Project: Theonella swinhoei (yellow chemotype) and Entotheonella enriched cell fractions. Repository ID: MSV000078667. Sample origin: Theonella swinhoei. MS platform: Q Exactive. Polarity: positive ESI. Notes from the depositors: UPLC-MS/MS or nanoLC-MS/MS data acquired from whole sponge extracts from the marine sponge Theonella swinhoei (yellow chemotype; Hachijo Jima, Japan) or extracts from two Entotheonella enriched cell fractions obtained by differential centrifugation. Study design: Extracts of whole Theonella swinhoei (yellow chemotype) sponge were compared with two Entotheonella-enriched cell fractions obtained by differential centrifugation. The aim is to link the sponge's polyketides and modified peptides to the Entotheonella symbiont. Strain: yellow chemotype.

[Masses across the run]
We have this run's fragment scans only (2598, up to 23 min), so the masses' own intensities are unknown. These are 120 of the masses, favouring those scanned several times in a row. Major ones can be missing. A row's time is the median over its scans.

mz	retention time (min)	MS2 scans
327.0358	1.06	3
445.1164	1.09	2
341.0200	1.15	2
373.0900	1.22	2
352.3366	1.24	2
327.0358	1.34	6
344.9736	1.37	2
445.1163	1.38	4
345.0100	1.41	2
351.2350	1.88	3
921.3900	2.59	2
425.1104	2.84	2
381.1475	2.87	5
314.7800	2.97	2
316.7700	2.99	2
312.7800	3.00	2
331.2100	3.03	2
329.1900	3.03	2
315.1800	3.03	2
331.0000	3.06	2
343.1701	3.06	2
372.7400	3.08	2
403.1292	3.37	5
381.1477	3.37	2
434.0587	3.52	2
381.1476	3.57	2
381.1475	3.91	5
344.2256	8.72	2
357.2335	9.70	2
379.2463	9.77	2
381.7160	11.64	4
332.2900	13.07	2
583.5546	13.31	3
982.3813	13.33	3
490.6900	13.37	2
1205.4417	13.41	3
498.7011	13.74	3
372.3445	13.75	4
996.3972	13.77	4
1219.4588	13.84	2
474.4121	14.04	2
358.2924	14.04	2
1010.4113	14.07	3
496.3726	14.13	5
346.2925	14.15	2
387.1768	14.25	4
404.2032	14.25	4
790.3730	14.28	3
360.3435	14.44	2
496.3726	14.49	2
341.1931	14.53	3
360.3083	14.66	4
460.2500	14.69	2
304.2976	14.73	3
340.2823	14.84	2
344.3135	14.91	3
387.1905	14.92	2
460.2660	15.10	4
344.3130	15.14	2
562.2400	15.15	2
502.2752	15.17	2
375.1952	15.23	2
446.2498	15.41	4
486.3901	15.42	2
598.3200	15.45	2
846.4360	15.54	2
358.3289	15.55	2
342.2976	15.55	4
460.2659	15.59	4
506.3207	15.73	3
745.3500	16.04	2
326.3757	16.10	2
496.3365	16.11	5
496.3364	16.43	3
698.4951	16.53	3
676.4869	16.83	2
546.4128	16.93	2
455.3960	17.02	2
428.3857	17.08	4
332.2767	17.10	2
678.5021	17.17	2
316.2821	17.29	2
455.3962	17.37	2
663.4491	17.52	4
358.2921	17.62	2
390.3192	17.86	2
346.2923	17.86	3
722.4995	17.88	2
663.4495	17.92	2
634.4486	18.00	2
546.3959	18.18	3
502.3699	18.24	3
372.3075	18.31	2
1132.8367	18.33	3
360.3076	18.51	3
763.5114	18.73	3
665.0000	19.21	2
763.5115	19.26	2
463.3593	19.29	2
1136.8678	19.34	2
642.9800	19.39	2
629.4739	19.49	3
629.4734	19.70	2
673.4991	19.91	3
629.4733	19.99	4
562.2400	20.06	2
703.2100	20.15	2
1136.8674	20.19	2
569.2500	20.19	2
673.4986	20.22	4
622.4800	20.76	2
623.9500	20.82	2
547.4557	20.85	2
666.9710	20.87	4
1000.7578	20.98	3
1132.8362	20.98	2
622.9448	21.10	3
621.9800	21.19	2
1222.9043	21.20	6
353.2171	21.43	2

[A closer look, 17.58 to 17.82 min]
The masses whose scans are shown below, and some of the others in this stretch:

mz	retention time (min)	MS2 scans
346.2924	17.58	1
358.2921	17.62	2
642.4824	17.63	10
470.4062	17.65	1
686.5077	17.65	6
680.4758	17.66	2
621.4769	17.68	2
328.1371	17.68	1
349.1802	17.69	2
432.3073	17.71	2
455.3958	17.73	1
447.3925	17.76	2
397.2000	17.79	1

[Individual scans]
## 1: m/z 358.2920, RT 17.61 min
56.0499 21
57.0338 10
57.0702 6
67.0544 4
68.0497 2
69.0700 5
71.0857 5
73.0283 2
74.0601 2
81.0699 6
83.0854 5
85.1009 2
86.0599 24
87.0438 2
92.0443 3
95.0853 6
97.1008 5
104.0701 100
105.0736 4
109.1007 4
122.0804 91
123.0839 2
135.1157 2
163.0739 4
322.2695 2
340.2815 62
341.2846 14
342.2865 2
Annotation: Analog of FA 16:1 amide of threonine; mass difference +2.0157, +H2. Likely C20H39NO4, observed as [M+H]+. The scaffold is a hypothesis.
Assigned peaks:
56.0499 = C3H6N+
57.0338 = C3H5O+
57.0702 = C4H9+
67.0544 = C5H7+
69.0700 = C5H9+
71.0857 = C5H11+
74.0601 = C3H8NO+
81.0699 = C6H9+
83.0854 = C6H11+
85.1009 = C6H13+
86.0599 = C4H8NO+
95.0853 = C7H11+
97.1008 = C7H13+
104.0701 = C4H10NO2+
109.1007 = C8H13+
122.0804 = C4H12NO3+
135.1157 = C10H15+
340.2815 = C20H38NO3+ (loss of H2O)

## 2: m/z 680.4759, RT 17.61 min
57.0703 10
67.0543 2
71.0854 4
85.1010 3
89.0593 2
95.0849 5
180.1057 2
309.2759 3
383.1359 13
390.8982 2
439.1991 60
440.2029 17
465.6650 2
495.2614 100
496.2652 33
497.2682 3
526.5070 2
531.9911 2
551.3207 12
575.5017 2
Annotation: Tentatively Tris(2,4-di-tert-butylphenyl)phosphate, CC(C)(C)c1ccc(OP(=O)(Oc2ccc(C(C)(C)C)cc2C(C)(C)C)Oc2ccc(C(C)(C)C)cc2C(C)(C)C)c(C(C)(C)C)c1 or a related isomer (C42H63O4P, [M+NH4]+).
Possible structures for C42H63O4P [M+NH4]+ (probability):
Tris(2,4-di-tert-butylphenyl)phosphate, CC(C)(C)c1ccc(OP(=O)(Oc2ccc(C(C)(C)C)cc2C(C)(C)C)Oc2ccc(C(C)(C)C)cc2C(C)(C)C)c(C(C)(C)C)c1: 0.47
tris(3,5-ditert-butylphenyl) phosphate, CC(C)(C)c1cc(OP(=O)(Oc2cc(C(C)(C)C)cc(C(C)(C)C)c2)Oc2cc(C(C)(C)C)cc(C(C)(C)C)c2)cc(C(C)(C)C)c1: 0.03
other: 0.50
Assigned peaks:
57.0703 = C4H9+
71.0854 = C5H11+
95.0849 = C7H11+
439.1991 = C26H32O4P+
495.2614 = C30H40O4P+

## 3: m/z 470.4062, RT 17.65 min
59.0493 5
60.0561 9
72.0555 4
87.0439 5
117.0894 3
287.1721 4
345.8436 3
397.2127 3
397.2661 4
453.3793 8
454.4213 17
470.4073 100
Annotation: Losses from the precursor: NH3 to 453.3793. By mass alone: 87.0439 C4H7O2+, 59.0493 C3H7O+. Formula: undetermined. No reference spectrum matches.

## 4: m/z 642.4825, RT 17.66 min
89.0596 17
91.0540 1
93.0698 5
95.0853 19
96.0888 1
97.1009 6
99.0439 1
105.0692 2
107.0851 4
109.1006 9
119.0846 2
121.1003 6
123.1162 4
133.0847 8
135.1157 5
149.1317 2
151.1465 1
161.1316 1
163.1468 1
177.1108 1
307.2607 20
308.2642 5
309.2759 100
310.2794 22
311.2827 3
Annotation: By mass alone: 135.1157 C10H15+, 121.1003 C9H13+, 109.1006 C8H13+, 97.1009 C7H13+, 95.0853 C7H11+, 93.0698 C7H9+, 89.0596 C4H9O2+. Tentative formulas, best first: C43H64NO3+, score 0.30. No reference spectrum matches.

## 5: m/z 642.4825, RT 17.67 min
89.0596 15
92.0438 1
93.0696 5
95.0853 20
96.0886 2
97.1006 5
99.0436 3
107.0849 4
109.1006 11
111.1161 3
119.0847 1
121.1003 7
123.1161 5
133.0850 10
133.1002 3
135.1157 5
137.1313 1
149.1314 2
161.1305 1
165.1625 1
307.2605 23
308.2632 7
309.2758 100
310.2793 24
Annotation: By mass alone: 135.1157 C10H15+, 123.1161 C9H15+, 121.1003 C9H13+, 109.1006 C8H13+, 97.1006 C7H13+, 95.0853 C7H11+, 89.0596 C4H9O2+. Formula: undetermined. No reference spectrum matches.

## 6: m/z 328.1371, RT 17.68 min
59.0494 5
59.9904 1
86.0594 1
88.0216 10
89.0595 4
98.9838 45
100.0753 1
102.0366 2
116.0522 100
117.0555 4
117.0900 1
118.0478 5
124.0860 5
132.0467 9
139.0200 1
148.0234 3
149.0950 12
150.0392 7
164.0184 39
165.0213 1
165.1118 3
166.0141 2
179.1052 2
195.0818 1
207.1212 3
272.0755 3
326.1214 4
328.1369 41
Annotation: By mass alone: 124.0860 C6H10N3+, 59.0494 C3H7O+. Formula: undetermined. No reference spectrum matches.

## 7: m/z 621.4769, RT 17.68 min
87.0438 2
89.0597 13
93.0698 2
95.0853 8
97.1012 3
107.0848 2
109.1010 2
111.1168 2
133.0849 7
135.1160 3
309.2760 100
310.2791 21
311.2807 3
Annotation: By mass alone: 95.0853 C7H11+, 89.0597 C4H9O2+. Formula: undetermined. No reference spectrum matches.

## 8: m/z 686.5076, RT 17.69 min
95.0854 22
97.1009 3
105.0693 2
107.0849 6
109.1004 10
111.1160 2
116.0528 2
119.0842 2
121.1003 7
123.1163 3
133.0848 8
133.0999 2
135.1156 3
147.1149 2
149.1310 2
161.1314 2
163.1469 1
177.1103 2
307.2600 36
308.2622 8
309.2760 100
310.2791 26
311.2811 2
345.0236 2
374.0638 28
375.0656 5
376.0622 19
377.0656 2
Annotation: Tentative formulas, best first: C38H73NO7P+, score 0.78. The first would be C38H72NO7P as [M+H]+. If C38H73NO7P+: fragment formulas: 309.2760 C20H37O2+, 307.2600 C20H35O2+, 121.1003 C9H13+, 109.1004 C8H13+, 107.0849 C8H11+, 95.0854 C7H11+. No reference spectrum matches.

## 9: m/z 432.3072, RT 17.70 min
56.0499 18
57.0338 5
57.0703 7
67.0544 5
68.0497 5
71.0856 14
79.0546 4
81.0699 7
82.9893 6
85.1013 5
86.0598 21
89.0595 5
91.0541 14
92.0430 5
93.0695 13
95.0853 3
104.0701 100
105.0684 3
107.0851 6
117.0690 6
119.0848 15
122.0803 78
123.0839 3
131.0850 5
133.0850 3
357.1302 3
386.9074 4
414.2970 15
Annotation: Ion formula C26H42NO4+; adduct and structure open.
Assigned peaks:
56.0499 = C3H6N+
57.0338 = C3H5O+
57.0703 = C4H9+
67.0544 = C5H7+
68.0497 = C4H6N+
71.0856 = C5H11+
81.0699 = C6H9+
85.1013 = C6H13+
86.0598 = C4H8NO+
91.0541 = C7H7+
93.0695 = C7H9+
104.0701 = C4H10NO2+
107.0851 = C8H11+
117.0690 = C9H9+
119.0848 = C9H11+
122.0803 = C4H12NO3+
131.0850 = C10H11+
414.2970 = C26H40NO3+ (loss of H2O)

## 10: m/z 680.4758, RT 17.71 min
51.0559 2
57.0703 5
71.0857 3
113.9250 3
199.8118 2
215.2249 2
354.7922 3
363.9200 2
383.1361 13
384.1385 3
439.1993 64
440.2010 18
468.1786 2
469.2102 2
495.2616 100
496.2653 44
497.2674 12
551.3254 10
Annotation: Ion formula probably C42H67NO4P+. This ion alone may not settle the call.
Assigned peaks:
57.0703 = C4H9+
439.1993 = C26H32O4P+
495.2616 = C30H40O4P+
551.3254 = C34H48O4P+

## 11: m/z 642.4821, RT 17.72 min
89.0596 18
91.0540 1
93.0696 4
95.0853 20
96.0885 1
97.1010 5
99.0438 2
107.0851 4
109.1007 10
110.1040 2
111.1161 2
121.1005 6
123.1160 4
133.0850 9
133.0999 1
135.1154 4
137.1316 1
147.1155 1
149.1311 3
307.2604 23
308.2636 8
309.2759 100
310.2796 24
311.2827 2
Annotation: By mass alone: 121.1005 C9H13+, 109.1007 C8H13+, 97.1010 C7H13+, 95.0853 C7H11+, 89.0596 C4H9O2+. Tentative formulas, best first: C43H64NO3+, score 0.09. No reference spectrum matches.

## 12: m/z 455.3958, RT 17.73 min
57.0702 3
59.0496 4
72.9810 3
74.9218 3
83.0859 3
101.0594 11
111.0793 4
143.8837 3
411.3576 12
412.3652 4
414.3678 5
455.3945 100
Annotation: By mass alone: 101.0594 C5H9O2+, 57.0702 C4H9+. Formula: undetermined. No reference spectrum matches.

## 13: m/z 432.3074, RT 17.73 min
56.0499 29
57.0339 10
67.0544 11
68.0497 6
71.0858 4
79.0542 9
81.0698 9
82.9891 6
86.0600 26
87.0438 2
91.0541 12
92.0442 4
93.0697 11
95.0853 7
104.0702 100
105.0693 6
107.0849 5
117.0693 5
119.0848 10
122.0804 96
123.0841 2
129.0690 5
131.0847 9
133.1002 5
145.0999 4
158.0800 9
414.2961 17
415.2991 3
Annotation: Ion formula C26H42NO4+; adduct and structure open.
Assigned peaks:
56.0499 = C3H6N+
57.0339 = C3H5O+
67.0544 = C5H7+
68.0497 = C4H6N+
79.0542 = C6H7+
81.0698 = C6H9+
86.0600 = C4H8NO+
91.0541 = C7H7+
93.0697 = C7H9+
95.0853 = C7H11+
104.0702 = C4H10NO2+
105.0693 = C8H9+
107.0849 = C8H11+
117.0693 = C9H9+
119.0848 = C9H11+
122.0804 = C4H12NO3+
129.0690 = C10H9+
131.0847 = C10H11+
133.1002 = C10H13+
145.0999 = C11H13+
158.0800 = C7H12NO3+
414.2961 = C26H40NO3+ (loss of H2O)

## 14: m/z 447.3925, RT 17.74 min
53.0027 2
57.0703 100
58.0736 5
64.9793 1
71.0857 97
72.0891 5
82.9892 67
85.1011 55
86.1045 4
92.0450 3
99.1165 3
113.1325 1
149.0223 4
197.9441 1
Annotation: Likely formula C26H55O3P ([M+H]+, ion C26H56O3P+).
Assigned peaks:
57.0703 = C4H9+
71.0857 = C5H11+
82.9892 = H4O3P+
85.1011 = C6H13+

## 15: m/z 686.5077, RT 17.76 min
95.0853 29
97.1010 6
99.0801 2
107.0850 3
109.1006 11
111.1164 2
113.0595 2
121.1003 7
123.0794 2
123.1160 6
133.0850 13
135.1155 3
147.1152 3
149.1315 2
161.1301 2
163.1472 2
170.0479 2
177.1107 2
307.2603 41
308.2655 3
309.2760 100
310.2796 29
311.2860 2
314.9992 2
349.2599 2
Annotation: Tentative formulas, best first: C38H73NO7P+, score 0.76. The first would be C38H72NO7P as [M+H]+. If C38H73NO7P+: assigned product ions: 309.2760 C20H37O2+, 307.2603 C20H35O2+, 123.1160 C9H15+, 121.1003 C9H13+, 109.1006 C8H13+, 97.1010 C7H13+, 95.0853 C7H11+. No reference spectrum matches.

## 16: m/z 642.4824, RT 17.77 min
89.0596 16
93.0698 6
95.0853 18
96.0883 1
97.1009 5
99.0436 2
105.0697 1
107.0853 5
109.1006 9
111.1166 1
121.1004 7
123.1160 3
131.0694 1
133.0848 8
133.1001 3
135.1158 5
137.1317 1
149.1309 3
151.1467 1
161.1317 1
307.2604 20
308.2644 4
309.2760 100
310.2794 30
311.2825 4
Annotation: By mass alone: 121.1004 C9H13+, 109.1006 C8H13+, 95.0853 C7H11+, 93.0698 C7H9+, 89.0596 C4H9O2+. Tentative formulas, best first: C43H64NO3+, score 0.21. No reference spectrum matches.

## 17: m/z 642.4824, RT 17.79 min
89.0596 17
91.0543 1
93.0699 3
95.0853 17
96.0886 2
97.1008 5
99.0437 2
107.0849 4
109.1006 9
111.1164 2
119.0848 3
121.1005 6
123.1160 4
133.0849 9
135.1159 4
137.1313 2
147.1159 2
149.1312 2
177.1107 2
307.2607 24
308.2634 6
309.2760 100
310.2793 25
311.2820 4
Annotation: By mass alone: 121.1005 C9H13+, 109.1006 C8H13+, 97.1008 C7H13+, 95.0853 C7H11+, 89.0596 C4H9O2+. Tentative formulas, best first: C43H64NO3+, score 0.22. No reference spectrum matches.

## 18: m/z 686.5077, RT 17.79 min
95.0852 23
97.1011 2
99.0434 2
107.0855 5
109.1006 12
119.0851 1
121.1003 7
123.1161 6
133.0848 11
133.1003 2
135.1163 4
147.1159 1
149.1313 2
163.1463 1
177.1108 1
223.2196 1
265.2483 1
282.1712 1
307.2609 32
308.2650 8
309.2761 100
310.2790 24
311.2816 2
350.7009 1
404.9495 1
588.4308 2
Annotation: By mass alone: 123.1161 C9H15+, 121.1003 C9H13+, 109.1006 C8H13+, 95.0852 C7H11+. Formula: undetermined. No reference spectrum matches.

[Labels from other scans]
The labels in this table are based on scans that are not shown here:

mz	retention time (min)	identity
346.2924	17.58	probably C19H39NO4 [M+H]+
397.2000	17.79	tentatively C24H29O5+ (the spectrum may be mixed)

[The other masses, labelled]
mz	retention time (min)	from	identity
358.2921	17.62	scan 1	probably C20H39NO4 [M+H]+
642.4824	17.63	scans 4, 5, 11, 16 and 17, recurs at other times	unassigned (perhaps background, or a peak's tail)
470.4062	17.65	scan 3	unassigned
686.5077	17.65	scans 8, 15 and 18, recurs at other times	unassigned (perhaps background, or a peak's tail)
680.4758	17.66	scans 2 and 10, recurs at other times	tentatively Tris(2,4-di-tert-butylphenyl)phosphate or an isomer, C42H63O4P [M+NH4]+, usually a lab contaminant (perhaps background, or a peak's tail)
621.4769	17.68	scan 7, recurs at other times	unassigned (perhaps background, or a peak's tail)
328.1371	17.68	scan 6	unassigned
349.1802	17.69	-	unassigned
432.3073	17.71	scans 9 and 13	C26H42NO4+
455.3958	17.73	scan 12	unassigned
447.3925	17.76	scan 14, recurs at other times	probably C26H55O3P [M+H]+ (perhaps background, or a peak's tail)